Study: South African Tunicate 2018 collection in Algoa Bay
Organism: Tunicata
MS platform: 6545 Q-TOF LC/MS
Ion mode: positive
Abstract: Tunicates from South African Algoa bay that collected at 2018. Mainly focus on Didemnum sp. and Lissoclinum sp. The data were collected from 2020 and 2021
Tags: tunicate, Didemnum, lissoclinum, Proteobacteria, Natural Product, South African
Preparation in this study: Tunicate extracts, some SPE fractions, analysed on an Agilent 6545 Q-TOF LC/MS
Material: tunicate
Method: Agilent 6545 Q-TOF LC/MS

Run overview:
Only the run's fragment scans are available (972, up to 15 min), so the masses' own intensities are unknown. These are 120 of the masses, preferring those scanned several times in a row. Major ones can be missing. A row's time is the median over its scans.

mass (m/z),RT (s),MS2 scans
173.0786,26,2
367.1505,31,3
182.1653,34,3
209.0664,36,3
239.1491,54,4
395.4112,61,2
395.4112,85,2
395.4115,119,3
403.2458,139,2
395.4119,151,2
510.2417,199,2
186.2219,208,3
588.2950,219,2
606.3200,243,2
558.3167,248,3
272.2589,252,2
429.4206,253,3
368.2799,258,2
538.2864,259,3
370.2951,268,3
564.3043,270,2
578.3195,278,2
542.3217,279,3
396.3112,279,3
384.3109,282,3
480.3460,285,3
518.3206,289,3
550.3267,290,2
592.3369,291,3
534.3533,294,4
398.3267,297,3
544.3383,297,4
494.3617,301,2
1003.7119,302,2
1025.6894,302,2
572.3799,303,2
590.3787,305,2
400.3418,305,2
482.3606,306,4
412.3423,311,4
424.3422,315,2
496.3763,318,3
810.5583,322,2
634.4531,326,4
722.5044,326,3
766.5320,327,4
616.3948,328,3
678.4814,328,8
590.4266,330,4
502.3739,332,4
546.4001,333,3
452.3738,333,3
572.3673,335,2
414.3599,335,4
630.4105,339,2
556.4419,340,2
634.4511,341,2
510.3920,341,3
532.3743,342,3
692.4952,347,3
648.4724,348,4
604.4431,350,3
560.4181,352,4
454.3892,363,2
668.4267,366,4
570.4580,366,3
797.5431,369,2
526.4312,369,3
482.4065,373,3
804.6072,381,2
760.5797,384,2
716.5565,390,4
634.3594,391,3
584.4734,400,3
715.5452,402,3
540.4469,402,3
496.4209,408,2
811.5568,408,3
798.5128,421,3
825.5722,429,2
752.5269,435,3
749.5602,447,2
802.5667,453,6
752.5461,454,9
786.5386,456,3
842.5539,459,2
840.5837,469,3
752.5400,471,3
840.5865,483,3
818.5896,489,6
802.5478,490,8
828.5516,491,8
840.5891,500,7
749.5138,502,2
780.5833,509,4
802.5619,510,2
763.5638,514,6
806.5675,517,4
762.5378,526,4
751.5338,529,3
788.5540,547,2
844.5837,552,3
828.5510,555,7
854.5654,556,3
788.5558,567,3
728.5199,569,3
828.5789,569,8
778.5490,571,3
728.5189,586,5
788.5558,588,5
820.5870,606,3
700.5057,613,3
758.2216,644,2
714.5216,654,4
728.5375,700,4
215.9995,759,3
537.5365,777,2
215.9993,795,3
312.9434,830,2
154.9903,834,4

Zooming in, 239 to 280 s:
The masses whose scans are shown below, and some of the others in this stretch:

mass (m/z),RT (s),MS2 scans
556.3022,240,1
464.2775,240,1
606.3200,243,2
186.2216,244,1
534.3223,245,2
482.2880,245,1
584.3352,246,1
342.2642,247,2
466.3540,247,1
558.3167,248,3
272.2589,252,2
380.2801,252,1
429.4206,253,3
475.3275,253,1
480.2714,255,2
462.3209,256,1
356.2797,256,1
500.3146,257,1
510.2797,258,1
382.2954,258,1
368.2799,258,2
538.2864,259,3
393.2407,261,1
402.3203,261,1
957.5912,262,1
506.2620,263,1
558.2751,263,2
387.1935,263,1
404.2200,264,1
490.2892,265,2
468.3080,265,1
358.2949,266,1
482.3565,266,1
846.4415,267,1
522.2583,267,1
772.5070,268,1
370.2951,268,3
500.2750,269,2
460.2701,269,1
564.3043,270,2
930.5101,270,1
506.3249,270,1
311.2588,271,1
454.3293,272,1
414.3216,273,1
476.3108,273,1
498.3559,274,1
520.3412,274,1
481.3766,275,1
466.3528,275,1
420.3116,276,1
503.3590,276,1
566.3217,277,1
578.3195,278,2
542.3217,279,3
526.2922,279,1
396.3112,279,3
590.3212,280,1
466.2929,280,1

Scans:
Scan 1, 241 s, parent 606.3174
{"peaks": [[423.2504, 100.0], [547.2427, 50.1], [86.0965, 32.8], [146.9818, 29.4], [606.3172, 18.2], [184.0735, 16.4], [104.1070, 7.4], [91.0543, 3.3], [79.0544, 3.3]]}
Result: Probably PC 22:5, C30H50NO8P, as [M+Na]+. Estimated probability 0.78.
Peak formulas, by exact mass:
  m/z 606.3172 C30H50NNaO8P+ (precursor)
  m/z 547.2427 C27H41NaO8P+ (loss of C3H9N)
  m/z 146.9818 C2H5NaO4P+
  m/z 104.1070 C5H14NO+
  m/z 86.0965 C5H12N+

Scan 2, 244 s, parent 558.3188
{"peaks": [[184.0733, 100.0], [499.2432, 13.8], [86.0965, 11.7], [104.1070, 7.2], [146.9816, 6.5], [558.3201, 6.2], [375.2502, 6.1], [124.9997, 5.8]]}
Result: Tentative composition C26H50NNaO8P+. Estimated probability 0.79. Class: Glycerophospholipids.
Peak formulas, by exact mass:
  m/z 558.3201 C26H50NNaO8P+ (precursor)
  m/z 499.2432 C23H41NaO8P+ (loss of C3H9N)
  m/z 146.9816 C2H5NaO4P+
  m/z 104.1070 C5H14NO+
  m/z 86.0965 C5H12N+

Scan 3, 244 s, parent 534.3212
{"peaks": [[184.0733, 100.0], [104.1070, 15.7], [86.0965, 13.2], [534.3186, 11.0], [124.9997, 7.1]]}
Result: Probably PC 18:2, C26H48NO8P, as [M+H]+. Estimated probability 0.72.
Peak formulas, by exact mass:
  m/z 534.3186 C26H49NO8P+ (precursor)
  m/z 124.9997 C2H6O4P+
  m/z 104.1070 C5H14NO+
  m/z 86.0965 C5H12N+

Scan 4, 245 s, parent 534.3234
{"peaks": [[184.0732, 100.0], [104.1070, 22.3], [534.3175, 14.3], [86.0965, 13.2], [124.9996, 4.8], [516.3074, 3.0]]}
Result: Probably PC 18:2, C26H48NO8P, as [M+H]+. Estimated probability 0.86.
Peak formulas, by exact mass:
  m/z 534.3175 C26H49NO8P+ (precursor)
  m/z 124.9996 C2H6O4P+
  m/z 104.1070 C5H14NO+
  m/z 86.0965 C5H12N+

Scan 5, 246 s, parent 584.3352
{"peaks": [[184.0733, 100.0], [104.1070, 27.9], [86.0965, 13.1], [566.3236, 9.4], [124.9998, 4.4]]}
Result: Elutes with scan 1, and together they fit one molecule, C30H50NO8P, as [M+Na]+ there and [M+H]+ here. Tentatively the lipid LPC 22:6;O (C30H50NO8P, [M+H]+). Estimated probability 0.58.
Peak formulas, by exact mass:
  m/z 566.3236 C30H49NO7P+ (loss of H2O)
  m/z 124.9998 C2H6O4P+
  m/z 104.1070 C5H14NO+
  m/z 86.0965 C5H12N+

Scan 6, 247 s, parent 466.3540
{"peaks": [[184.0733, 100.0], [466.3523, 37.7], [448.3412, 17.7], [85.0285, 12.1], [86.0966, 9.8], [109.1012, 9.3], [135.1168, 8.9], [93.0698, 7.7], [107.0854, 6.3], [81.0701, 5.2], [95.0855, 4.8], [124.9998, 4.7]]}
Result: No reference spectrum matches. No confident formula. Mass differences fit H2O to 448.3412. Fragments with one fitting formula: 135.1168 C10H15+, 109.1012 C8H13+, 107.0854 C8H11+, 93.0698 C7H9+, 86.0966 C5H12N+, 85.0285 C4H5O2+, 81.0701 C6H9+.

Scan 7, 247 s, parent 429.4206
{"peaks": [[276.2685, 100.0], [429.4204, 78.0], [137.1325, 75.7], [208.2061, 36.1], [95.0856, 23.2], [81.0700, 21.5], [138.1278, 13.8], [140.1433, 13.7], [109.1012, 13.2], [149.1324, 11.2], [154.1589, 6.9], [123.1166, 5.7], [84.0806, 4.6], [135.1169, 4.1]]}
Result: [M+H]+ of C29H52N2; a weak lead is CC(C)=CCNCCCCN(CC=C(C)C)CC1C(C)=CCC2C(C)(C)CCCC12C or something close to it. Estimated probability 0.51.
Structure candidates for C29H52N2 [M+H]+, most likely first:
  CC(C)=CCNCCCCN(CC=C(C)C)CC1C(C)=CCC2C(C)(C)CCCC12C: 0.19
  CC(C)=CCCC(C)=CCCC(C)=CCNCCCCNCC=C(C)CCC=C(C)C (in silico): 0.10
  something else: 0.71
Peak formulas, by exact mass:
  m/z 429.4204 C29H53N2+ (precursor)
  m/z 276.2685 C19H34N+ (loss of C10H19N)
  m/z 208.2061 C14H26N+
  m/z 154.1589 C10H20N+
  m/z 149.1324 C11H17+
  m/z 140.1433 C9H18N+
  m/z 138.1278 C9H16N+
  m/z 137.1325 C10H17+
  m/z 135.1169 C10H15+
  m/z 123.1166 C9H15+
  m/z 109.1012 C8H13+
  m/z 95.0856 C7H11+
  m/z 84.0806 C5H10N+
  m/z 81.0700 C6H9+

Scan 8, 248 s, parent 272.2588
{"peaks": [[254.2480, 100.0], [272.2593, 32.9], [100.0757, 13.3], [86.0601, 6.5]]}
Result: C16H34NO2+; most likely C16H33NO2 as [M+H]+. No structure assigned. Estimated probability 0.81.
Structure candidates for C16H33NO2 [M+H]+, most likely first:
  CCCCCCCCCCCCN1CCOC(O)C1 (in silico): 0.11
  something else: 0.89
Peak formulas, by exact mass:
  m/z 272.2593 C16H34NO2+ (precursor)
  m/z 254.2480 C16H32NO+ (loss of H2O)
  m/z 100.0757 C5H10NO+ (loss of C11H24O)
  m/z 86.0601 C4H8NO+ (loss of C12H26O)

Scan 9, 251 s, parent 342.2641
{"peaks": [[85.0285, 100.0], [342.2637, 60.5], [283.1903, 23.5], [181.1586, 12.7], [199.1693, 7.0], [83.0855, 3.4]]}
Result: acylcarnitine; CAR 12:1; C19H35NO4; [M+H]+. Double-bond position and branching are not determined.
Peak formulas, by exact mass:
  m/z 342.2637 C19H36NO4+ (precursor)
  m/z 283.1903 C16H27O4+ (loss of C3H9N)
  m/z 199.1693 C12H23O2+ (loss of C7H13NO2)
  m/z 181.1586 C12H21O+ (loss of C7H15NO3)
  m/z 85.0285 C4H5O2+

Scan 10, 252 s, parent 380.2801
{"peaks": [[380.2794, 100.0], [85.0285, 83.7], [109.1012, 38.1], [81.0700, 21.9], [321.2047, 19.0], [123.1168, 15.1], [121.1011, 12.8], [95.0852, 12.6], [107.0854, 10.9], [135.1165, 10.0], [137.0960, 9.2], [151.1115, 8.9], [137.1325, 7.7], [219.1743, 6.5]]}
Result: Lipid: CAR 15:3 (C22H37NO4, [M+H]+).
Peak formulas, by exact mass:
  m/z 380.2794 C22H38NO4+ (precursor)
  m/z 321.2047 C19H29O4+ (loss of C3H9N)
  m/z 219.1743 C15H23O+ (loss of C7H15NO3)
  m/z 151.1115 C10H15O+
  m/z 137.1325 C10H17+
  m/z 137.0960 C9H13O+
  m/z 135.1165 C10H15+
  m/z 123.1168 C9H15+
  m/z 121.1011 C9H13+
  m/z 109.1012 C8H13+
  m/z 107.0854 C8H11+
  m/z 95.0852 C7H11+
  m/z 85.0285 C4H5O2+
  m/z 81.0700 C6H9+

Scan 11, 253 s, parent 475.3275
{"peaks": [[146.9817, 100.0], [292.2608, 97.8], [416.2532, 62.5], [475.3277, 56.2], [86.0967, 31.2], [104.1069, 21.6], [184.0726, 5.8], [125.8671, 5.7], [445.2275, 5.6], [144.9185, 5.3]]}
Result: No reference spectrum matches. No confident formula. Mass differences fit C3H9N to 416.2532. Fragments with one fitting formula: 104.1069 C5H14NO+, 86.0967 C5H12N+.

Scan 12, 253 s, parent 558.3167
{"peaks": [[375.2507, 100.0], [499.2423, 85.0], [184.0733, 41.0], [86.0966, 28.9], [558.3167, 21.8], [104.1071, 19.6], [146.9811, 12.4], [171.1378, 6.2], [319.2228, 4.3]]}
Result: C26H50NNaO8P+; most likely C26H50NO8P as [M+Na]+. No structure assigned. Estimated probability 0.73. Class: Glycerophospholipids. A better scan would help confirm this.
Peak formulas, by exact mass:
  m/z 558.3167 C26H50NNaO8P+ (precursor)
  m/z 499.2423 C23H41NaO8P+ (loss of C3H9N)
  m/z 319.2228 C18H32NaO3+
  m/z 171.1378 C10H19O2+
  m/z 146.9811 C2H5NaO4P+
  m/z 104.1071 C5H14NO+
  m/z 86.0966 C5H12N+

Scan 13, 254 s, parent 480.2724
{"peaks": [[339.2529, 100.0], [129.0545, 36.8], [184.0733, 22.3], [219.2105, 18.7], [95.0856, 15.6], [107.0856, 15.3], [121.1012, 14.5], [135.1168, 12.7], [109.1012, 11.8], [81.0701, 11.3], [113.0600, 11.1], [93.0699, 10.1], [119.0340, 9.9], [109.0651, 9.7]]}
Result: Tentative composition C22H43NO8P+. Estimated probability 0.51.
Peak formulas, by exact mass:
  m/z 339.2529 C20H35O4+ (loss of C2H8NO4P)
  m/z 219.2105 C16H27+
  m/z 135.1168 C10H15+
  m/z 129.0545 C6H9O3+
  m/z 121.1012 C9H13+
  m/z 119.0340 C4H7O4+
  m/z 113.0600 C6H9O2+
  m/z 109.1012 C8H13+
  m/z 109.0651 C7H9O+
  m/z 107.0856 C8H11+
  m/z 95.0856 C7H11+
  m/z 93.0699 C7H9+
  m/z 81.0701 C6H9+

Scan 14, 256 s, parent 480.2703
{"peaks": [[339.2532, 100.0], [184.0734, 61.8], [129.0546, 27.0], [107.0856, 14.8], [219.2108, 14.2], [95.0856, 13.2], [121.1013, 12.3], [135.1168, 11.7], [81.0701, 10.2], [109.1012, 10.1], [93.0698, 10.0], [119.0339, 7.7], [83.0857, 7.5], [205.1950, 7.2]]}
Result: Tentative composition C22H43NO8P+. Estimated probability 0.51.
Peak formulas, by exact mass:
  m/z 339.2532 C20H35O4+ (loss of C2H8NO4P)
  m/z 219.2108 C16H27+
  m/z 205.1950 C15H25+
  m/z 135.1168 C10H15+
  m/z 129.0546 C6H9O3+
  m/z 121.1013 C9H13+
  m/z 119.0339 C4H7O4+
  m/z 109.1012 C8H13+
  m/z 107.0856 C8H11+
  m/z 95.0856 C7H11+
  m/z 93.0698 C7H9+
  m/z 83.0857 C6H11+
  m/z 81.0701 C6H9+

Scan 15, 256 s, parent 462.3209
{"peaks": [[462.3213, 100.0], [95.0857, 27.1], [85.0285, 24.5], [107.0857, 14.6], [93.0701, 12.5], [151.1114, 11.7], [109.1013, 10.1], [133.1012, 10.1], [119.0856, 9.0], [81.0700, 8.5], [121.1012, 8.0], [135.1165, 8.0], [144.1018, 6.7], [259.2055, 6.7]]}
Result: C27H44NO5+; most likely C27H43NO5 as [M+H]+. No structure assigned. Estimated probability 0.79.
Peak formulas, by exact mass:
  m/z 462.3213 C27H44NO5+ (precursor)
  m/z 259.2055 C18H27O+
  m/z 151.1114 C10H15O+
  m/z 144.1018 C7H14NO2+
  m/z 135.1165 C10H15+
  m/z 133.1012 C10H13+
  m/z 121.1012 C9H13+
  m/z 119.0856 C9H11+
  m/z 109.1013 C8H13+
  m/z 107.0857 C8H11+
  m/z 95.0857 C7H11+
  m/z 93.0701 C7H9+
  m/z 85.0285 C4H5O2+
  m/z 81.0700 C6H9+

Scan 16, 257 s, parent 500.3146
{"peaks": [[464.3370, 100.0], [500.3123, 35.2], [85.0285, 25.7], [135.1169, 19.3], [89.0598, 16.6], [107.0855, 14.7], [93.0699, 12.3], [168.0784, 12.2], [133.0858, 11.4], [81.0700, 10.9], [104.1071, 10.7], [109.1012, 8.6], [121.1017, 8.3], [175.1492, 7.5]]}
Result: Composition C26H47NO6P+; not identified further. Estimated probability 0.92. Class: Glycerophospholipids. A better scan would help confirm this.
Peak formulas, by exact mass:
  m/z 500.3123 C26H47NO6P+ (precursor)
  m/z 175.1492 C13H19+
  m/z 168.0784 C5H15NO3P+
  m/z 135.1169 C10H15+
  m/z 121.1017 C9H13+
  m/z 109.1012 C8H13+
  m/z 107.0855 C8H11+
  m/z 104.1071 C5H14NO+
  m/z 93.0699 C7H9+
  m/z 85.0285 C4H5O2+
  m/z 81.0700 C6H9+

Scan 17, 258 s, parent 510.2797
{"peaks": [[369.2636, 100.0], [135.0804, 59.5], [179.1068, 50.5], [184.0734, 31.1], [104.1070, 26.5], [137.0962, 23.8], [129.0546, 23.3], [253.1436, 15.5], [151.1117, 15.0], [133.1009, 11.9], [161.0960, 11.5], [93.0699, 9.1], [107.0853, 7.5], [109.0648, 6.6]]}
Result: Tentative composition C23H45NO9P+. Estimated probability 0.63.
Peak formulas, by exact mass:
  m/z 369.2636 C21H37O5+ (loss of C2H8NO4P)
  m/z 253.1436 C14H21O4+
  m/z 179.1068 C11H15O2+
  m/z 161.0960 C11H13O+
  m/z 151.1117 C10H15O+
  m/z 137.0962 C9H13O+
  m/z 135.0804 C9H11O+
  m/z 133.1009 C10H13+
  m/z 129.0546 C6H9O3+
  m/z 109.0648 C7H9O+
  m/z 107.0853 C8H11+
  m/z 104.1070 C5H14NO+
  m/z 93.0699 C7H9+

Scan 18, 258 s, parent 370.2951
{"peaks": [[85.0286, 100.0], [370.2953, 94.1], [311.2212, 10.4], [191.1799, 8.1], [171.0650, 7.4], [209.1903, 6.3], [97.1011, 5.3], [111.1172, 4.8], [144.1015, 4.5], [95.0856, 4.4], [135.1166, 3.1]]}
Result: acylcarnitine; CAR 14:1; C21H39NO4; [M+H]+.
Peak formulas, by exact mass:
  m/z 370.2953 C21H40NO4+ (precursor)
  m/z 311.2212 C18H31O4+ (loss of C3H9N)
  m/z 209.1903 C14H25O+ (loss of C7H15NO3)
  m/z 191.1799 C14H23+ (loss of C7H17NO4)
  m/z 171.0650 C8H11O4+ (loss of C13H29N)
  m/z 144.1015 C7H14NO2+
  m/z 111.1172 C8H15+
  m/z 97.1011 C7H13+
  m/z 95.0856 C7H11+
  m/z 85.0286 C4H5O2+

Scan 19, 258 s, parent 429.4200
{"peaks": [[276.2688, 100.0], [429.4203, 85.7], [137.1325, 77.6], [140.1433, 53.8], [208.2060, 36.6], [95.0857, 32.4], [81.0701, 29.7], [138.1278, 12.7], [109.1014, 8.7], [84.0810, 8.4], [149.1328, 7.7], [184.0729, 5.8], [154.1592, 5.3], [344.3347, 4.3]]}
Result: [M+H]+ of C29H52N2; a weak lead is CC(C)=CCNCCCCN(CC=C(C)C)CC1C(C)=CCC2C(C)(C)CCCC12C or something close to it. Estimated probability 0.50.
Structure candidates for C29H52N2 [M+H]+, most likely first:
  CC(C)=CCNCCCCN(CC=C(C)C)CC1C(C)=CCC2C(C)(C)CCCC12C: 0.19
  CC(C)=CCCC(C)=CCCC(C)=CCNCCCCNCC=C(C)CCC=C(C)C (in silico): 0.10
  something else: 0.71
Peak formulas, by exact mass:
  m/z 429.4203 C29H53N2+ (precursor)
  m/z 276.2688 C19H34N+ (loss of C10H19N)
  m/z 208.2060 C14H26N+
  m/z 154.1592 C10H20N+
  m/z 149.1328 C11H17+
  m/z 140.1433 C9H18N+
  m/z 138.1278 C9H16N+
  m/z 137.1325 C10H17+
  m/z 109.1014 C8H13+
  m/z 95.0857 C7H11+
  m/z 84.0810 C5H10N+
  m/z 81.0701 C6H9+

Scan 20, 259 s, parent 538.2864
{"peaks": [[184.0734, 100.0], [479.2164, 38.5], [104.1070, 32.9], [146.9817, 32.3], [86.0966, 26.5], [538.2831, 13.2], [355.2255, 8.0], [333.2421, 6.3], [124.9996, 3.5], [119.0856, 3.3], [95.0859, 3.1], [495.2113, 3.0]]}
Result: Tentative composition C26H46NNaO7P+. Estimated probability 0.88. Class: Glycerophospholipids. A better scan would help confirm this.
Peak formulas, by exact mass:
  m/z 479.2164 C23H37NaO7P+ (loss of C3H9N)
  m/z 146.9817 C2H5NaO4P+
  m/z 104.1070 C5H14NO+
  m/z 86.0966 C5H12N+

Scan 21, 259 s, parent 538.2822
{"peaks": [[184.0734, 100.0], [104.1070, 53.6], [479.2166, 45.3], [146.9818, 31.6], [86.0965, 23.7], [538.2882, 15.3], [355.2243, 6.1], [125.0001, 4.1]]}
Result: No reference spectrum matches. No confident formula. Fragments with one fitting formula: 104.1070 C5H14NO+, 86.0965 C5H12N+.

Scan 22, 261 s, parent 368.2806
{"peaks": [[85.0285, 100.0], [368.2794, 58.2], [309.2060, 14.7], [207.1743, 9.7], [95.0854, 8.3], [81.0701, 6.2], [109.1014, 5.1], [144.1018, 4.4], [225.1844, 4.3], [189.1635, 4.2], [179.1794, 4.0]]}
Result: [M+H]+ of CAR 14:2, C21H37NO4 (rule-based lipid annotation).
Peak formulas, by exact mass:
  m/z 368.2794 C21H38NO4+ (precursor)
  m/z 309.2060 C18H29O4+ (loss of C3H9N)
  m/z 225.1844 C14H25O2+ (loss of C7H13NO2)
  m/z 207.1743 C14H23O+ (loss of C7H15NO3)
  m/z 189.1635 C14H21+ (loss of C7H17NO4)
  m/z 179.1794 C13H23+ (loss of C8H15NO4)
  m/z 144.1018 C7H14NO2+
  m/z 109.1014 C8H13+
  m/z 95.0854 C7H11+
  m/z 85.0285 C4H5O2+
  m/z 81.0701 C6H9+

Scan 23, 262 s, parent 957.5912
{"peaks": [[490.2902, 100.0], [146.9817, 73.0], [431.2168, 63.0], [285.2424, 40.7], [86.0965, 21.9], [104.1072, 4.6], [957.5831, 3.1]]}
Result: Probably LPC 14:0, C22H46NO7P, as [2M+Na]+. Another ion of the same compound would help confirm this. Estimated probability 0.87.
Peak formulas, by exact mass:
  m/z 957.5831 C44H92N2NaO14P2+ (precursor)
  m/z 146.9817 C2H5NaO4P+
  m/z 104.1072 C5H14NO+
  m/z 86.0965 C5H12N+

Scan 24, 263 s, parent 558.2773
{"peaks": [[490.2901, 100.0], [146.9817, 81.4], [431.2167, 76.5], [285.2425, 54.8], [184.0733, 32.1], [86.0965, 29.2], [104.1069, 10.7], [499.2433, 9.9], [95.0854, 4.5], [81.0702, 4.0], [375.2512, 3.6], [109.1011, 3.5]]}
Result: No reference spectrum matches. No confident formula. Fragments with one fitting formula: 104.1069 C5H14NO+, 86.0965 C5H12N+.

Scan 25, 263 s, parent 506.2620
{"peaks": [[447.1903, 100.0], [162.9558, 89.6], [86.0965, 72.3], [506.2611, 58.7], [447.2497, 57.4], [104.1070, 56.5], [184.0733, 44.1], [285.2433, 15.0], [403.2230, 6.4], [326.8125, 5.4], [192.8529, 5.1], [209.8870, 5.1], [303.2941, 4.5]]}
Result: Appears at about the same time as scan 23, and the two masses fit one molecule, C22H46NO7P, as [2M+Na]+ there and [M+K]+ here. That would make the ion C22H46KNO7P+.
Peak formulas, by exact mass:
  m/z 506.2611 C22H46KNO7P+ (precursor)
  m/z 447.1903 C19H37KO7P+ (loss of C3H9N)
  m/z 285.2433 C17H33O3+
  m/z 162.9558 C2H5KO4P+
  m/z 104.1070 C5H14NO+
  m/z 86.0965 C5H12N+

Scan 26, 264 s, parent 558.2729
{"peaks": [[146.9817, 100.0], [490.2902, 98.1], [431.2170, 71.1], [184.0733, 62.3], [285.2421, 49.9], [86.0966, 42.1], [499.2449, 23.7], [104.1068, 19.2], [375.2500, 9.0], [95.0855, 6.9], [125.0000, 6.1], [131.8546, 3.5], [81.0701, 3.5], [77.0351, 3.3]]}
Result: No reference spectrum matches. No confident formula. Fragments with one fitting formula: 104.1068 C5H14NO+, 95.0855 C7H11+, 86.0966 C5H12N+.

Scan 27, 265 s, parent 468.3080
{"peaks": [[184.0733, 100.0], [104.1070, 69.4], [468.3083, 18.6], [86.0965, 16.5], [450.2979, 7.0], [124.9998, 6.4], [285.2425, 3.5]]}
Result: Elutes with scan 23, and together they fit one molecule, C22H46NO7P, as [2M+Na]+ there and [M+H]+ here. Fragments are those of a lysophosphatidylcholine. Mass fits LPC 14:0, C22H46NO7P, as [M+H]+.
Peak formulas, by exact mass:
  m/z 468.3083 C22H47NO7P+ (precursor)
  m/z 450.2979 C22H45NO6P+ (loss of H2O)
  m/z 124.9998 C2H6O4P+
  m/z 104.1070 C5H14NO+
  m/z 86.0965 C5H12N+

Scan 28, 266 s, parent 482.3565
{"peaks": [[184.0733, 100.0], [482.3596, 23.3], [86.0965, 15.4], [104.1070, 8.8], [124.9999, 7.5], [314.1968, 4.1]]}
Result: Probably LPC O-16:0, C24H52NO6P, as [M+H]+. Estimated probability 0.85.
Peak formulas, by exact mass:
  m/z 482.3596 C24H53NO6P+ (precursor)
  m/z 124.9999 C2H6O4P+
  m/z 104.1070 C5H14NO+
  m/z 86.0965 C5H12N+

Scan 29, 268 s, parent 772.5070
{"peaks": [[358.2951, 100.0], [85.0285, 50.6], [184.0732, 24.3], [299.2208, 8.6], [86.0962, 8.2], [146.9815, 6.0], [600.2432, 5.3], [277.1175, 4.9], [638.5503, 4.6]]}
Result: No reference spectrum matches. No confident formula. Fragments with one fitting formula: 86.0962 C5H12N+, 85.0285 C4H5O2+.

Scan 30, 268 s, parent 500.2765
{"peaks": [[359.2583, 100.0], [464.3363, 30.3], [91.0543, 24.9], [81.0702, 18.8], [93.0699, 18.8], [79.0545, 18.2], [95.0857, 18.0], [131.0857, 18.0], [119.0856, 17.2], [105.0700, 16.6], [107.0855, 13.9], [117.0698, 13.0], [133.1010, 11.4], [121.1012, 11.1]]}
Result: Composition C25H43NO7P+; not identified further. Estimated probability 1.00. Class: Glycerophospholipids.
Peak formulas, by exact mass:
  m/z 359.2583 C23H35O3+ (loss of C2H8NO4P)
  m/z 133.1010 C10H13+
  m/z 131.0857 C10H11+
  m/z 121.1012 C9H13+
  m/z 119.0856 C9H11+
  m/z 117.0698 C9H9+
  m/z 107.0855 C8H11+
  m/z 105.0700 C8H9+
  m/z 95.0857 C7H11+
  m/z 93.0699 C7H9+
  m/z 91.0543 C7H7+
  m/z 81.0702 C6H9+
  m/z 79.0545 C6H7+

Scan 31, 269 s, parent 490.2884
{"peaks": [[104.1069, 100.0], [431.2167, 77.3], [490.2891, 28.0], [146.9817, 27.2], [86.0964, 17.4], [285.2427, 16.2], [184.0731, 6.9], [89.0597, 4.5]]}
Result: Comes out with scan 23, and together they fit one molecule, C22H46NO7P, as [2M+Na]+ there and [M+Na]+ here. C22H46NO7P, seen as [M+Na]+: LPC 14:0. (lysophosphatidylcholine).
Peak formulas, by exact mass:
  m/z 490.2891 C22H46NNaO7P+ (precursor)
  m/z 431.2167 C19H37NaO7P+ (loss of C3H9N)
  m/z 285.2427 C17H33O3+
  m/z 146.9817 C2H5NaO4P+
  m/z 104.1069 C5H14NO+
  m/z 86.0964 C5H12N+

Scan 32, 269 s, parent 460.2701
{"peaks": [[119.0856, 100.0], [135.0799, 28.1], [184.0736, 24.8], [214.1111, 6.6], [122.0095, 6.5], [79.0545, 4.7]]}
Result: Tentative composition C26H38NO6+. A better scan would help confirm this. Estimated probability 0.84.
Structure candidates for C26H34O6 [M+NH4]+, most likely first:
  CCCc1ccc(C2OC3COC(c4ccc(CCC)cc4)OC3C(C(O)CO)O2)cc1: 0.10
  CC(C)c1ccc(C2OC3COC(c4ccc(C(C)C)cc4)OC3C(C(O)CO)O2)cc1: 0.06
  Cc1cc(C)c(C2OC3COC(c4cc(C)c(C)cc4C)OC3C(C(O)CO)O2)cc1C: 0.05
  2,9-bis(2,3-dimethylphenyl)deca-2,8-diene-3,4,5,6,7,8-hexol, CC(=C(O)C(O)C(O)C(O)C(O)C(O)=C(C)c1cccc(C)c1C)c1cccc(C)c1C: 0.05
  Cc1ccc(C2OC3COC(c4ccc(C(C)(C)C)cc4)OC3C(C(O)CO)O2)cc1C: 0.05
  something else: 0.69
Peak formulas, by exact mass:
  m/z 135.0799 C9H11O+
  m/z 119.0856 C9H11+
  m/z 79.0545 C6H7+

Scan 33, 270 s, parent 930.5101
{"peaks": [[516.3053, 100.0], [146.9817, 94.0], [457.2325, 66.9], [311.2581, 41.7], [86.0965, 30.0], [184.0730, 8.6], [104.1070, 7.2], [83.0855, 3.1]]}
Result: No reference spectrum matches. No confident formula. Fragments with one fitting formula: 104.1070 C5H14NO+, 86.0965 C5H12N+.

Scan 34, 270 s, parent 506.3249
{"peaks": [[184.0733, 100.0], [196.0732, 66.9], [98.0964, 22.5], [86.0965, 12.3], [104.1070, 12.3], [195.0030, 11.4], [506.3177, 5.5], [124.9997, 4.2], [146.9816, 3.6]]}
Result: Tentative composition C25H49NO7P+. Estimated probability 0.79. Class: Glycerophospholipids.
Peak formulas, by exact mass:
  m/z 196.0732 C6H15NO4P+
  m/z 124.9997 C2H6O4P+
  m/z 104.1070 C5H14NO+
  m/z 98.0964 C6H12N+
  m/z 86.0965 C5H12N+

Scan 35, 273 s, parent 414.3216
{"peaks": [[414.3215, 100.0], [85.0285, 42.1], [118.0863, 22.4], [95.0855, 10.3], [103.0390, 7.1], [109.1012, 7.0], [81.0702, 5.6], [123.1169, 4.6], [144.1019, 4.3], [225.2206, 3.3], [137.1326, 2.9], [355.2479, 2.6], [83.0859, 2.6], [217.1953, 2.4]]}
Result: Level 3: CAR 16:1;O | C23H43NO5 | [M+H]+.
Peak formulas, by exact mass:
  m/z 414.3215 C23H44NO5+ (precursor)
  m/z 355.2479 C20H35O5+ (loss of C3H9N)
  m/z 225.2206 C15H29O+ (loss of C8H15NO4)
  m/z 217.1953 C16H25+
  m/z 144.1019 C7H14NO2+
  m/z 137.1326 C10H17+
  m/z 123.1169 C9H15+
  m/z 118.0863 C5H12NO2+
  m/z 109.1012 C8H13+
  m/z 103.0390 C4H7O3+
  m/z 95.0855 C7H11+
  m/z 85.0285 C4H5O2+
  m/z 83.0859 C6H11+
  m/z 81.0702 C6H9+

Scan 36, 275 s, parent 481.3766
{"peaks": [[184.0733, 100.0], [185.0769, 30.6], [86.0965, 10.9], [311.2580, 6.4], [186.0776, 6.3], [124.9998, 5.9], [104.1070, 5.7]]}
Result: Tentative composition C24H54N2O5P+. Estimated probability 0.80.
Peak formulas, by exact mass:
  m/z 124.9998 C2H6O4P+
  m/z 104.1070 C5H14NO+
  m/z 86.0965 C5H12N+

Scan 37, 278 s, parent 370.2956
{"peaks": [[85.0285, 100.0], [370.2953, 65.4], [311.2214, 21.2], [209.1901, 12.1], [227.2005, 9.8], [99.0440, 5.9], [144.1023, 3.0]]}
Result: Level 3: CAR 14:1 | C21H39NO4 | [M+H]+.
Peak formulas, by exact mass:
  m/z 370.2953 C21H40NO4+ (precursor)
  m/z 311.2214 C18H31O4+ (loss of C3H9N)
  m/z 227.2005 C14H27O2+ (loss of C7H13NO2)
  m/z 209.1901 C14H25O+ (loss of C7H15NO3)
  m/z 99.0440 C5H7O2+
  m/z 85.0285 C4H5O2+

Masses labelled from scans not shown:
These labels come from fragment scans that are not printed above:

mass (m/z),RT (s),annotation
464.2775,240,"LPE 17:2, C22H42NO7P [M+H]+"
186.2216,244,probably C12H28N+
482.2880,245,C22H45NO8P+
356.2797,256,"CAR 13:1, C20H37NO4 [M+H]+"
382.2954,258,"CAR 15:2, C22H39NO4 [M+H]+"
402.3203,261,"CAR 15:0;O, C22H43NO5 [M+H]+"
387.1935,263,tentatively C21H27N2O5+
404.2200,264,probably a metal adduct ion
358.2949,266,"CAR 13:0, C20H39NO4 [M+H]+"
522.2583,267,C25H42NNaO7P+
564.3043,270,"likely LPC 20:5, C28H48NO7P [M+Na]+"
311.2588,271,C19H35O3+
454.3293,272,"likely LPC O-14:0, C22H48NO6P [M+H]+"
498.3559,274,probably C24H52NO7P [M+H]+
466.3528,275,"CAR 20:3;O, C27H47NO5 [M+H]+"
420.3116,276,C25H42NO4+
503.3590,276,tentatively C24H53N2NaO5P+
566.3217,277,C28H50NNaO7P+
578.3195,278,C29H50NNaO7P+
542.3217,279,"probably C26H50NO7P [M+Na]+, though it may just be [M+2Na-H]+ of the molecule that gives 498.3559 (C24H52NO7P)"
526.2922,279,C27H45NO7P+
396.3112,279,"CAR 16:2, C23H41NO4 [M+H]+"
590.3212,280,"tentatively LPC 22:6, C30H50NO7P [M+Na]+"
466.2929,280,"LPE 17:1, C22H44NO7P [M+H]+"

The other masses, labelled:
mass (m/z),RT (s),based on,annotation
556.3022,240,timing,probably [M+Na]+ of the molecule that gives 534.3223 (likely PC 18:2)
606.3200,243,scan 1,"likely PC 22:5, C30H50NO8P [M+Na]+"
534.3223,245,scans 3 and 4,"likely PC 18:2, C26H48NO8P [M+H]+"
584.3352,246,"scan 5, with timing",probably [M+H]+ of the molecule that gives 606.3200 (likely PC 22:5)
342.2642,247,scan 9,"CAR 12:1, C19H35NO4 [M+H]+"
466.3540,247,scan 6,unlabelled
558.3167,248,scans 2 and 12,probably C26H50NO8P [M+Na]+
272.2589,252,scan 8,probably C16H33NO2 [M+H]+
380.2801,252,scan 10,"CAR 15:3, C22H37NO4 [M+H]+"
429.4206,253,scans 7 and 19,"tentatively CC(C)=CCNCCCCN(CC=C(C)C)CC1C(C)=CCC2C(C)(C)CCCC12C or an isomer, C29H52N2 [M+H]+"
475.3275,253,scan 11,unlabelled
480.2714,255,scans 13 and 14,tentatively C22H43NO8P+
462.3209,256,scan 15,probably C27H43NO5 [M+H]+
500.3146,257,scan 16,probably C26H47NO6P+
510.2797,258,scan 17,tentatively C23H45NO9P+
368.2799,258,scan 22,"CAR 14:2, C21H37NO4 [M+H]+"
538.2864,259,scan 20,tentatively C26H46NNaO7P+
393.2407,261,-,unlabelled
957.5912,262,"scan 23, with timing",probably [2M+Na]+ of the molecule that gives 468.3080 (LPC 14:0)
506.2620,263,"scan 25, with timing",probably [M+K]+ of the molecule that gives 468.3080 (LPC 14:0)
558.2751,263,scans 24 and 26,unlabelled
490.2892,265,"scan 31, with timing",probably [M+Na]+ of the molecule that gives 468.3080 (LPC 14:0)
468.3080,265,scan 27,"LPC 14:0, C22H46NO7P [M+H]+"
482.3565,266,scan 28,"likely LPC O-16:0, C24H52NO6P [M+H]+"
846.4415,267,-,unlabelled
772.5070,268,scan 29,unlabelled
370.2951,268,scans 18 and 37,"CAR 14:1, C21H39NO4 [M+H]+"
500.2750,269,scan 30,C25H43NO7P+
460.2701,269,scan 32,tentatively C26H38NO6+
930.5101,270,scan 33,unlabelled
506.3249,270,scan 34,tentatively C25H49NO7P+
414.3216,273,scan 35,"CAR 16:1;O, C23H43NO5 [M+H]+"
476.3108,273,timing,probably [M+Na]+ of the molecule that gives 454.3293 (likely LPC O-14:0)
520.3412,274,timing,probably [M+Na]+ of the molecule that gives 498.3559 (C24H52NO7P)
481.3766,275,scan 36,tentatively C24H54N2O5P+

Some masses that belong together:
- At 243 s, 2 masses probably come from one molecule, likely PC 22:5 (C30H50NO8P): 606.3200 [M+Na]+ and 584.3352 [M+H]+.
- At 245 s, 2 masses probably come from one molecule, likely PC 18:2 (C26H48NO8P): 534.3223 [M+H]+ and 556.3022 [M+Na]+.
- At 265 s, 4 masses probably come from one molecule, LPC 14:0 (C22H46NO7P): 468.3080 [M+H]+, 490.2892 [M+Na]+, 506.2620 [M+K]+ and 957.5912 [2M+Na]+.
- At 272 s, 2 masses probably come from one molecule, likely LPC O-14:0 (C22H48NO6P): 454.3293 [M+H]+ and 476.3108 [M+Na]+.
- At 274 s, 2 masses probably come from one molecule, C24H52NO7P: 498.3559 [M+H]+ and 520.3412 [M+Na]+.